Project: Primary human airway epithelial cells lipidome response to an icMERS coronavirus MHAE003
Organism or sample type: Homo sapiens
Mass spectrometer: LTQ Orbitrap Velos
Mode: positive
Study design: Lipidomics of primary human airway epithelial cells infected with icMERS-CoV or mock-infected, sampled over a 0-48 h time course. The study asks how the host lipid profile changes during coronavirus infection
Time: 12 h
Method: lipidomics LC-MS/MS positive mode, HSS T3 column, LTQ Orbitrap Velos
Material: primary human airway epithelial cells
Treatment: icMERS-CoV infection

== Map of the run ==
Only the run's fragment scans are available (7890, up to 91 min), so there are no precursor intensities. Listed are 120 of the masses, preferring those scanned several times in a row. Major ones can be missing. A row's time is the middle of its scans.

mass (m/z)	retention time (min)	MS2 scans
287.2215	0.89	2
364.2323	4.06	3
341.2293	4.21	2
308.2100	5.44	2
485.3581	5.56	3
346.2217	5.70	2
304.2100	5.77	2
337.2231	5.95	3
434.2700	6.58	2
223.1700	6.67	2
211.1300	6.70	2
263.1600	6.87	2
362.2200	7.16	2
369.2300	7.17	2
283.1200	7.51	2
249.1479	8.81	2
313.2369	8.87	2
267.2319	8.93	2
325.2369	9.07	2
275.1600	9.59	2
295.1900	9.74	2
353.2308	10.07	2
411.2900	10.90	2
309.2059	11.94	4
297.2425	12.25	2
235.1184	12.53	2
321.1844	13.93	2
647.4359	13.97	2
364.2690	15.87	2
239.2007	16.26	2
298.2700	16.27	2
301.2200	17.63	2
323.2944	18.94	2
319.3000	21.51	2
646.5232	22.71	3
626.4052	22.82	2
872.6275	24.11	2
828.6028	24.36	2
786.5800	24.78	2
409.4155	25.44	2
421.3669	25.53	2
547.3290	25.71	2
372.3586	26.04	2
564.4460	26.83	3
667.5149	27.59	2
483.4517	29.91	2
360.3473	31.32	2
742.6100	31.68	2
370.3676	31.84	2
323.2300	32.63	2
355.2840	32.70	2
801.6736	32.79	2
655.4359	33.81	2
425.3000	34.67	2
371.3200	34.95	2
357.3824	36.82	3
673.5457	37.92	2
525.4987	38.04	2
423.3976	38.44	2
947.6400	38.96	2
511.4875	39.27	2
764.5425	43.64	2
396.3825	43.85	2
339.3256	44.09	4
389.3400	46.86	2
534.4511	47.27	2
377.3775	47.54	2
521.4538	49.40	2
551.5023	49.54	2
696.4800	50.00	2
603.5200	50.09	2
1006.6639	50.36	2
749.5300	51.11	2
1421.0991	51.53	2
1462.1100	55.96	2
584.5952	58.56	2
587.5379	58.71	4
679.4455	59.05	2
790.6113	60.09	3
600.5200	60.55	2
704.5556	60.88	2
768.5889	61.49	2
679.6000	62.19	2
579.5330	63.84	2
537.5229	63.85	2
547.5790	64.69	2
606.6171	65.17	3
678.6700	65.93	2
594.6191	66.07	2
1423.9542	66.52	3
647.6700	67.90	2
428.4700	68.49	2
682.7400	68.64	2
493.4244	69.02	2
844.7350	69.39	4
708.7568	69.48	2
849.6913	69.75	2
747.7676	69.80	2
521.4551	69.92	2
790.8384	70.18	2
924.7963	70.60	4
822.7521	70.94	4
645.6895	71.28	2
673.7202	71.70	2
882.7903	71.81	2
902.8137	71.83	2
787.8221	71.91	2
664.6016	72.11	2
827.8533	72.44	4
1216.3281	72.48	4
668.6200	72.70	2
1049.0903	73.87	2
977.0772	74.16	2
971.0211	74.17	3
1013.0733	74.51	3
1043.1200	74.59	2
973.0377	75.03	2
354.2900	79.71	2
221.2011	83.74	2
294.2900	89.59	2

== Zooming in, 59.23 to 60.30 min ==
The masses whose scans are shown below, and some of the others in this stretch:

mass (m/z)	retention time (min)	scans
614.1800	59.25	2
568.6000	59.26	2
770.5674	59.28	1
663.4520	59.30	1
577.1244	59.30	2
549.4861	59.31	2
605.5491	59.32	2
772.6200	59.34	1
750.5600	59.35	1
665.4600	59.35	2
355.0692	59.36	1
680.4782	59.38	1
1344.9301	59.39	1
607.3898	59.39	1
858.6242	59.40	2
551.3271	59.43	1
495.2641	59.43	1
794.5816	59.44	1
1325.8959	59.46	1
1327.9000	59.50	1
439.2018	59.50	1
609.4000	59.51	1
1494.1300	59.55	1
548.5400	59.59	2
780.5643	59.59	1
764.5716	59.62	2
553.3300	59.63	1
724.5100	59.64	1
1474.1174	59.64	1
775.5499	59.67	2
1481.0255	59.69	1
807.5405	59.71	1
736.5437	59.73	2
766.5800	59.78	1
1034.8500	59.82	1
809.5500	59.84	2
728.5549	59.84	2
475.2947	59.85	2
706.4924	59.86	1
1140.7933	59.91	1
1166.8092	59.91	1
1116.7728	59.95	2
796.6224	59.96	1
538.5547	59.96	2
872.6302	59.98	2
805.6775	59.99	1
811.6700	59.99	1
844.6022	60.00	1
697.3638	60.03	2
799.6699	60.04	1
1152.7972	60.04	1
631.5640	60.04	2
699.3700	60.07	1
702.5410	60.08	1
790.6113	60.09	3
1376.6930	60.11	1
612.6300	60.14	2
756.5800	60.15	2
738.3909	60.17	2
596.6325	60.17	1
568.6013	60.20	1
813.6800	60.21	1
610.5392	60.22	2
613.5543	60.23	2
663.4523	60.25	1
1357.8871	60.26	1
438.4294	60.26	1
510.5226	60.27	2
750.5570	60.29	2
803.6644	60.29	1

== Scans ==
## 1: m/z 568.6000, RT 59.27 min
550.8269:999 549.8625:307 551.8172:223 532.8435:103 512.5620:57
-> Likely inorganic or metal-containing ion.

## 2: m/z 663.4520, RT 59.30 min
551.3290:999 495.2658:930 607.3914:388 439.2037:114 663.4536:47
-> Likely Tris(2,4-di-tert-butylphenyl)phosphate, CC(C)(C)c1ccc(OP(=O)(Oc2ccc(C(C)(C)C)cc2C(C)(C)C)Oc2ccc(C(C)(C)C)cc2C(C)(C)C)c(C(C)(C)C)c1 (C42H63O4P, [M+H]+). Class: Organic phosphoric acids and derivatives.
Peaks: 439.2037 = C26H32O4P+; 495.2658 = C30H40O4P+; 551.3290 = C34H48O4P+; 607.3914 = C38H56O4P+ loss of C4H8; 663.4536 = C42H64O4P+ precursor
Ranked candidates for C42H63O4P [M+H]+: Tris(2,4-di-tert-butylphenyl)phosphate, CC(C)(C)c1ccc(OP(=O)(Oc2ccc(C(C)(C)C)cc2C(C)(C)C)Oc2ccc(C(C)(C)C)cc2C(C)(C)C)c(C(C)(C)C)c1: 0.80; tris(3,5-ditert-butylphenyl) phosphate, CC(C)(C)c1cc(OP(=O)(Oc2cc(C(C)(C)C)cc(C(C)(C)C)c2)Oc2cc(C(C)(C)C)cc(C(C)(C)C)c2)cc(C(C)(C)C)c1: 0.04; not listed: 0.16

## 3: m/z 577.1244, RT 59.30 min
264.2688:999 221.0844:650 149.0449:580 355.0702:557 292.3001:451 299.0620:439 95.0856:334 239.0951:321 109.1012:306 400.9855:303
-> Small ions: 109.1012 C8H13+, 95.0856 C7H11+.

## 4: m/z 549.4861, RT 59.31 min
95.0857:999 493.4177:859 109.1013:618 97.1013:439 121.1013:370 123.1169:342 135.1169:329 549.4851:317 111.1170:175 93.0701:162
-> Ion C35H65O4+, likely [M+H-H2O]+ of C35H66O5; structure open. Class: Glycerolipids.
Peaks: 93.0701 = C7H9+; 95.0857 = C7H11+; 97.1013 = C7H13+; 109.1013 = C8H13+; 111.1170 = C8H15+; 121.1013 = C9H13+; 123.1169 = C9H15+; 135.1169 = C10H15+; 549.4851 = C35H65O4+ precursor

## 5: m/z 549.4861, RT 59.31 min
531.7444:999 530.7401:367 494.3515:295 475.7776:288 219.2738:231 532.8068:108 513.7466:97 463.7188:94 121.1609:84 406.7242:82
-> Ion formula C35H65O4+; adduct and structure open. This scan alone may not settle the call.

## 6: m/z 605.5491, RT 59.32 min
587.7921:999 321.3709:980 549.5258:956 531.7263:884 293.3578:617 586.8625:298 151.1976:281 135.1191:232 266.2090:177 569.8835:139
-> Best ion formula, uncertain: C39H73O4+.

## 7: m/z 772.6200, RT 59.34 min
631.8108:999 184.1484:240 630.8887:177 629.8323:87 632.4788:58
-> Best ion formula, uncertain: C44H87NO7P+. Some main peaks are unassigned, so the spectrum may be mixed.

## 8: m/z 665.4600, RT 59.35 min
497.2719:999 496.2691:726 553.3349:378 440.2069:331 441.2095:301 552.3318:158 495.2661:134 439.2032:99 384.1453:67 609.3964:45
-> Best ion formula, uncertain: C42H64O4P+. The selected precursor is its M+2 isotope peak.

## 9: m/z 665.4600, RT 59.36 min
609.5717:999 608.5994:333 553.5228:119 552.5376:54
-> Best ion formula, uncertain: C42H64O4P+. The selected precursor is its M+2 isotope peak.

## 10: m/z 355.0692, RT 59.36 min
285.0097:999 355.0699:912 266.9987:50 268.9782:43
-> Likely siloxane background ion.

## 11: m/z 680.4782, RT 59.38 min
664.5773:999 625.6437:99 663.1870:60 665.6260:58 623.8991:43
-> Best ion formula, uncertain: C42H67NO4P+. This ion alone may not settle the call. Some main peaks are unassigned, so the spectrum may be mixed.

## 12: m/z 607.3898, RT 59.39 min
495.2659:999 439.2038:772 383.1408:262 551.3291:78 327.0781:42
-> Ion C38H56O4P+, likely [M+H]+ of C38H55O4P; structure open. Class: Organic phosphoric acids and derivatives.
Peaks: 327.0781 = C18H16O4P+; 383.1408 = C22H24O4P+; 439.2038 = C26H32O4P+; 495.2659 = C30H40O4P+; 551.3291 = C34H48O4P+ loss of C4H8
Ranked candidates for C38H55O4P [M+H]+: CC(C)(C)c1ccc(OP(=O)(Oc2ccc(C(C)(C)C)cc2C(C)(C)C)Oc2ccc(C(C)(C)C)cc2C(C)(C)C)cc1 (in silico): 0.16; (2-tert-butylphenyl) bis(2,4-ditert-butylphenyl) phosphate, CC(C)(C)c1ccc(OP(=O)(Oc2ccccc2C(C)(C)C)Oc2ccc(C(C)(C)C)cc2C(C)(C)C)c(C(C)(C)C)c1: 0.04; not listed: 0.80

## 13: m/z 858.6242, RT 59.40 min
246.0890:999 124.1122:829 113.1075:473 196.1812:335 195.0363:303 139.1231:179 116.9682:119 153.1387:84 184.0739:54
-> Small ions: 153.1387 C9H17N2+, 139.1231 C8H15N2+, 124.1122 C8H14N+, 113.1075 C6H13N2+.

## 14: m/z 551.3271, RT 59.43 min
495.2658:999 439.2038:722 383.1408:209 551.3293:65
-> Ion C34H48O4P+, likely [M+H]+ of C34H47O4P; structure open.
Peaks: 383.1408 = C22H24O4P+; 439.2038 = C26H32O4P+; 495.2658 = C30H40O4P+ loss of C4H8; 551.3293 = C34H48O4P+ precursor
Ranked candidates for C34H47O4P [M+H]+: bis(2,4-ditert-butylphenyl) phenyl phosphate, CC(C)(C)c1ccc(OP(=O)(Oc2ccccc2)Oc2ccc(C(C)(C)C)cc2C(C)(C)C)c(C(C)(C)C)c1: 0.28; CC(C)(C)c1ccc(OP(=O)(Oc2ccc(C(C)(C)C)cc2)Oc2ccc(C(C)(C)C)cc2C(C)(C)C)cc1 (in silico): 0.03; not listed: 0.69

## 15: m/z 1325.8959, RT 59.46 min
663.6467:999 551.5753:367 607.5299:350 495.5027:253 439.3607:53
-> Best ion formula, uncertain: C84H127O8P2+. This ion alone may not settle the call. Some main peaks are unassigned, so the spectrum may be mixed.

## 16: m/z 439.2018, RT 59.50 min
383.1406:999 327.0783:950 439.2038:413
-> Ion C26H32O4P+, likely [M+H]+ of C26H31O4P; structure open.
Peaks: 327.0783 = C18H16O4P+; 383.1406 = C22H24O4P+ loss of C4H8; 439.2038 = C26H32O4P+ precursor

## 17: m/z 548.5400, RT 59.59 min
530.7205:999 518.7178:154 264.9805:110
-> Ion formula C36H70NO2+; adduct and structure open. This scan alone may not settle the call. Some main peaks are unassigned, so the spectrum may be mixed.

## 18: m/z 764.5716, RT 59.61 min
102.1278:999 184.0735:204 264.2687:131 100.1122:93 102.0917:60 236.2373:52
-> Small ions: 102.1278 C6H16N+, 102.0917 C5H12NO+, 100.1122 C6H14N+.

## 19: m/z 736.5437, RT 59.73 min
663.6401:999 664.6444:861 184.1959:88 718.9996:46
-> Best ion formula, uncertain: C51H71NNaO+. This scan alone may not settle the call. Some main peaks are unassigned, so the spectrum may be mixed.

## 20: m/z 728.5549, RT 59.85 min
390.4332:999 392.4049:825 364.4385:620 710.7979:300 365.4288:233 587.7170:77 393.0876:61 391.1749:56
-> Ion formula C41H79NO7P+; adduct and structure open. This scan alone may not settle the call. Some main peaks are unassigned, so the spectrum may be mixed.

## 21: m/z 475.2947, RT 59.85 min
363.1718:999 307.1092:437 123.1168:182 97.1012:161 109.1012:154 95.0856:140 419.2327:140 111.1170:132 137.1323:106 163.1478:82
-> Tentative formulas, best first: C30H39N2O3+ 0.53; C28H44O4P+ 0.16. The first would be C30H38N2O3 as [M+H]+. Assuming C30H39N2O3+: fragment formulas: 419.2327 C26H31N2O3+, 363.1718 C22H23N2O3+, 307.1092 C18H15N2O3+, 163.1478 C12H19+, 137.1323 C10H17+, 123.1168 C9H15+, 111.1170 C8H15+, 109.1012 C8H13+, 97.1012 C7H13+, 95.0856 C7H11+. Precursor loses C4H8 to 419.2327.

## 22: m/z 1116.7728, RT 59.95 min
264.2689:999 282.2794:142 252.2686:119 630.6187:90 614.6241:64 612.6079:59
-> [M+H-H2O]+ of C60H111NO18; a weak lead is iGb3Cer d18:1/24:1, CCCCCCCCC=CCCCCCCCCCCCCCC(=O)NC(COC1OC(CO)C(OC2OC(CO)C(O)C(OC3OC(CO)C(O)C(O)C3O)C2O)C(O)C1O)C(O)C=CCCCCCCCCCCCCC or something close to it. Class: Sphingolipids.
Peaks: 252.2686 = C17H34N+; 264.2689 = C18H34N+; 282.2794 = C18H36NO+; 614.6241 = C42H80NO+; 630.6187 = C42H80NO2+

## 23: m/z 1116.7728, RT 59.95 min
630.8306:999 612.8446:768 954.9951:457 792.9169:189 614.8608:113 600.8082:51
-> Best ion formula, uncertain: C60H110NO17+. This scan alone may not settle the call. Some main peaks are unassigned, so the spectrum may be mixed.

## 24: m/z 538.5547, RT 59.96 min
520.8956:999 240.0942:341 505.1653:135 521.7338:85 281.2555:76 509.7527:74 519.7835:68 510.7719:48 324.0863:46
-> Ion formula C35H72NO2+; adduct and structure open. This scan alone may not settle the call.

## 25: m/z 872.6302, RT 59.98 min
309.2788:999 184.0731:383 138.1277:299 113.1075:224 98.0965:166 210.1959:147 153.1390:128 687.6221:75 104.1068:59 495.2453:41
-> Probably PS 42:2, C48H90NO10P, as [M+H]+.
Peaks: 98.0965 = C6H12N+; 104.1068 = C5H14NO+; 138.1277 = C9H16N+; 184.0731 = C5H15NO4P+; 309.2788 = C20H37O2+

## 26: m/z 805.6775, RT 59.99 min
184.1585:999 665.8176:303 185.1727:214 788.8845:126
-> Best ion formula, uncertain: C45H94N2O7P+. This scan alone may not settle the call.

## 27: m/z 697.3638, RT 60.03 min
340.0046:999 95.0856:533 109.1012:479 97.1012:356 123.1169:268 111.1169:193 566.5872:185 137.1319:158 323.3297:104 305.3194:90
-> Small ions: 137.1319 C10H17+, 123.1169 C9H15+, 111.1169 C8H15+, 109.1012 C8H13+, 97.1012 C7H13+, 95.0856 C7H11+.

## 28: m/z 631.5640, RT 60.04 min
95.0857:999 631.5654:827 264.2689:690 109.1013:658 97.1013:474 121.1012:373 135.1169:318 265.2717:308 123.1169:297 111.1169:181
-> Best ion formula, uncertain: C41H75O4+.
Peaks: 95.0857 = C7H11+; 97.1013 = C7H13+; 109.1013 = C8H13+; 111.1169 = C8H15+; 121.1012 = C9H13+; 123.1169 = C9H15+; 135.1169 = C10H15+; 631.5654 = C41H75O4+ precursor

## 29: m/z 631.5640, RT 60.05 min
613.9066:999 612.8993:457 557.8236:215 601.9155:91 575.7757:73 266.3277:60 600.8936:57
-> Likely inorganic or metal-containing ion.

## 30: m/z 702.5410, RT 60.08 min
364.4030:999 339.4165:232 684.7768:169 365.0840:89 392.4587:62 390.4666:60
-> Ion formula C39H77NO7P+; adduct and structure open. This scan alone may not settle the call.

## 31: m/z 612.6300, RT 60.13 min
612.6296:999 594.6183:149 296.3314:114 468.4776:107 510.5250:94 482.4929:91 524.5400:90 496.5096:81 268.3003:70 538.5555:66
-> Tentative formulas, best first: C39H82NO3+ 0.77. The first would be C39H81NO3 as [M+H]+. Assuming C39H82NO3+: fragment formulas: 594.6183 C39H80NO2+, 538.5555 C35H72NO2+, 524.5400 C34H70NO2+, 510.5250 C33H68NO2+, 496.5096 C32H66NO2+, 482.4929 C31H64NO2+, 468.4776 C30H62NO2+, 296.3314 C20H42N+, 268.3003 C18H38N+.

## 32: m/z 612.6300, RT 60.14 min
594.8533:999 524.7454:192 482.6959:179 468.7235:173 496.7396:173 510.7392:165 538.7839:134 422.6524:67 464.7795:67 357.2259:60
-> Likely inorganic or metal-containing ion.

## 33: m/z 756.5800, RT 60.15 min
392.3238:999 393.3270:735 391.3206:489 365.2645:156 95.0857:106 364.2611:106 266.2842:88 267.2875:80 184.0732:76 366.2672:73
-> Small ions: 95.0857 C7H11+.

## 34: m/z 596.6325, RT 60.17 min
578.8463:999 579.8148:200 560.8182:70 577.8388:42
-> Best ion formula, uncertain: C39H82NO2+. This scan alone may not settle the call.

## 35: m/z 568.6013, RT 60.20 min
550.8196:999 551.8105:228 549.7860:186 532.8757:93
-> Best ion formula, uncertain: C37H78NO2+. This scan alone may not settle the call.

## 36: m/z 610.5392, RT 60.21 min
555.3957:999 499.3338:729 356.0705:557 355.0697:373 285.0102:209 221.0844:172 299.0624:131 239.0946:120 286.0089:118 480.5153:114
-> Likely siloxane background ion. This scan alone may not settle the call.

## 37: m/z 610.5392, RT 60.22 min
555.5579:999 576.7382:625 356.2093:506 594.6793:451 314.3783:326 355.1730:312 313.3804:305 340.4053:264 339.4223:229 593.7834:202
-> Likely siloxane background ion. This scan alone may not settle the call.

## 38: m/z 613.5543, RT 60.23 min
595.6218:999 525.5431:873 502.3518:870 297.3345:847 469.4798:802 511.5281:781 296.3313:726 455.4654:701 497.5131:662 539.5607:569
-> Best ion formula, uncertain: C41H73O3+. This ion alone may not settle the call.

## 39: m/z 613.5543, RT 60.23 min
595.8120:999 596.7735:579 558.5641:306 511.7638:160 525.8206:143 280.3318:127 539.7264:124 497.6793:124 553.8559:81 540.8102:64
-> Likely inorganic or metal-containing ion.

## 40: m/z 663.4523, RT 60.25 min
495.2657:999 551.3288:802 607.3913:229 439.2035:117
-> Likely Tris(2,4-di-tert-butylphenyl)phosphate, CC(C)(C)c1ccc(OP(=O)(Oc2ccc(C(C)(C)C)cc2C(C)(C)C)Oc2ccc(C(C)(C)C)cc2C(C)(C)C)c(C(C)(C)C)c1 (C42H63O4P, [M+H]+). Class: Organic phosphoric acids and derivatives.
Peaks: 439.2035 = C26H32O4P+; 495.2657 = C30H40O4P+; 551.3288 = C34H48O4P+; 607.3913 = C38H56O4P+ loss of C4H8
Ranked candidates for C42H63O4P [M+H]+: Tris(2,4-di-tert-butylphenyl)phosphate, CC(C)(C)c1ccc(OP(=O)(Oc2ccc(C(C)(C)C)cc2C(C)(C)C)Oc2ccc(C(C)(C)C)cc2C(C)(C)C)c(C(C)(C)C)c1: 0.80; tris(3,5-ditert-butylphenyl) phosphate, CC(C)(C)c1cc(OP(=O)(Oc2cc(C(C)(C)C)cc(C(C)(C)C)c2)Oc2cc(C(C)(C)C)cc(C(C)(C)C)c2)cc(C(C)(C)C)c1: 0.04; not listed: 0.16

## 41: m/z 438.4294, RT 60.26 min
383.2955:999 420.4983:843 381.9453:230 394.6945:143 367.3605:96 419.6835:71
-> Best ion formula, uncertain: C28H56NO2+. This scan alone may not settle the call. Some main peaks are unassigned, so the spectrum may be mixed.

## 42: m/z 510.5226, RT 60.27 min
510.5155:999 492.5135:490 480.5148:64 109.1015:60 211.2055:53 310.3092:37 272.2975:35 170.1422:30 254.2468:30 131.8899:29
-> Tentative formulas, best first: C33H68NO2+ 0.96. The first would be C33H67NO2 as [M+H]+. Assuming C33H68NO2+: fragments: 492.5135 C33H66NO+, 480.5148 C32H66NO+, 310.3092 C20H40NO+, 254.2468 C16H32NO+, 211.2055 C14H27O+, 109.1015 C8H13+. Precursor loses H2O to 492.5135, CH2O to 480.5148.

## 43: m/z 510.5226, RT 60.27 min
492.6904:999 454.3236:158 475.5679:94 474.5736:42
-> Ion formula C33H68NO2+; adduct and structure open. This scan alone may not settle the call.

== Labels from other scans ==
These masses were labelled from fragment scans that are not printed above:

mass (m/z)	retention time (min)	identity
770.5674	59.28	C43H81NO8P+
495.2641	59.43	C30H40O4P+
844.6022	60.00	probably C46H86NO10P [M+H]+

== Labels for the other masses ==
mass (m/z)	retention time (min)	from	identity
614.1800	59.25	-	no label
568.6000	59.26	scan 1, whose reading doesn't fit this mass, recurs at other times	no label (perhaps background, or a peak's tail)
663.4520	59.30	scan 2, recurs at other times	likely Tris(2,4-di-tert-butylphenyl)phosphate, C42H63O4P [M+H]+, usually a lab contaminant (perhaps background, or a peak's tail)
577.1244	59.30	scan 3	no label
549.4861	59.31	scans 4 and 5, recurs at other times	probably C35H66O5 [M+H-H2O]+ (perhaps background, or a peak's tail)
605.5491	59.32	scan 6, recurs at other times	tentatively C39H73O4+ (perhaps background, or a peak's tail)
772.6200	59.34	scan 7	tentatively C44H87NO7P+ (the spectrum may be mixed)
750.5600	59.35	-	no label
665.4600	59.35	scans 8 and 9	perhaps an isotope peak of C42H64O4P+
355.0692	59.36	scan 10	probably a siloxane background ion
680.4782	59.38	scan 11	tentatively C42H67NO4P+ (the spectrum may be mixed)
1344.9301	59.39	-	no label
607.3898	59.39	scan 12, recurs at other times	probably C38H55O4P [M+H]+ (perhaps background, or a peak's tail)
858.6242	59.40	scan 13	no label
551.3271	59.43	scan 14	probably C34H47O4P [M+H]+
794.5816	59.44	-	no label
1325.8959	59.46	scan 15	tentatively C84H127O8P2+ (the spectrum may be mixed)
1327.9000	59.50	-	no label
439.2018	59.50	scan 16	probably C26H31O4P [M+H]+
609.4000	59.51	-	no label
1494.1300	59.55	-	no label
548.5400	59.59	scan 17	probably C36H70NO2+ (the spectrum may be mixed)
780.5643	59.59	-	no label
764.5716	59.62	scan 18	no label
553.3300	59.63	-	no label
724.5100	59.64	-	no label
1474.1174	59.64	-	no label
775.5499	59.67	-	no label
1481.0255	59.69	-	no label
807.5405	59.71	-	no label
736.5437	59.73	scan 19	tentatively C51H71NNaO+ (the spectrum may be mixed)
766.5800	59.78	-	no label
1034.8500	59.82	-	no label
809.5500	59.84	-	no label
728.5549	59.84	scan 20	probably C41H79NO7P+ (the spectrum may be mixed)
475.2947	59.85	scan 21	no label
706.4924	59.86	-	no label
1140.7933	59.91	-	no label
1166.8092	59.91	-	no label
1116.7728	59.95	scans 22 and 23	tentatively iGb3Cer d18:1/24:1 or an isomer, C60H111NO18 [M+H-H2O]+
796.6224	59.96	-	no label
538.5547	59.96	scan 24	probably C35H72NO2+
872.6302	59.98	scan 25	likely PS 42:2, C48H90NO10P [M+H]+
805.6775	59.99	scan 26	tentatively C45H94N2O7P+
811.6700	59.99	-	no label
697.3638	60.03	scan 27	no label
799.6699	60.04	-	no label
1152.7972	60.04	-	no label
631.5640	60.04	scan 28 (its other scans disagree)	tentatively C41H75O4+
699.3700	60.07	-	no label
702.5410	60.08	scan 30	probably C39H77NO7P+
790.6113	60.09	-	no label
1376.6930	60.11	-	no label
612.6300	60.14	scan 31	no label
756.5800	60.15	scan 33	no label
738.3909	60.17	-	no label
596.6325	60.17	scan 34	tentatively C39H82NO2+
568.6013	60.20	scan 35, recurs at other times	tentatively C37H78NO2+ (perhaps background, or a peak's tail)
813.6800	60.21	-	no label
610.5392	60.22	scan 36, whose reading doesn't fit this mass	no label
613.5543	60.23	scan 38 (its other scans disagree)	tentatively C41H73O3+
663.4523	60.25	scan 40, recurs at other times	likely Tris(2,4-di-tert-butylphenyl)phosphate, C42H63O4P [M+H]+, usually a lab contaminant (perhaps background, or a peak's tail)
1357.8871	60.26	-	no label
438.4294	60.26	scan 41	tentatively C28H56NO2+ (the spectrum may be mixed)
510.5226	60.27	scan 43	probably C33H68NO2+
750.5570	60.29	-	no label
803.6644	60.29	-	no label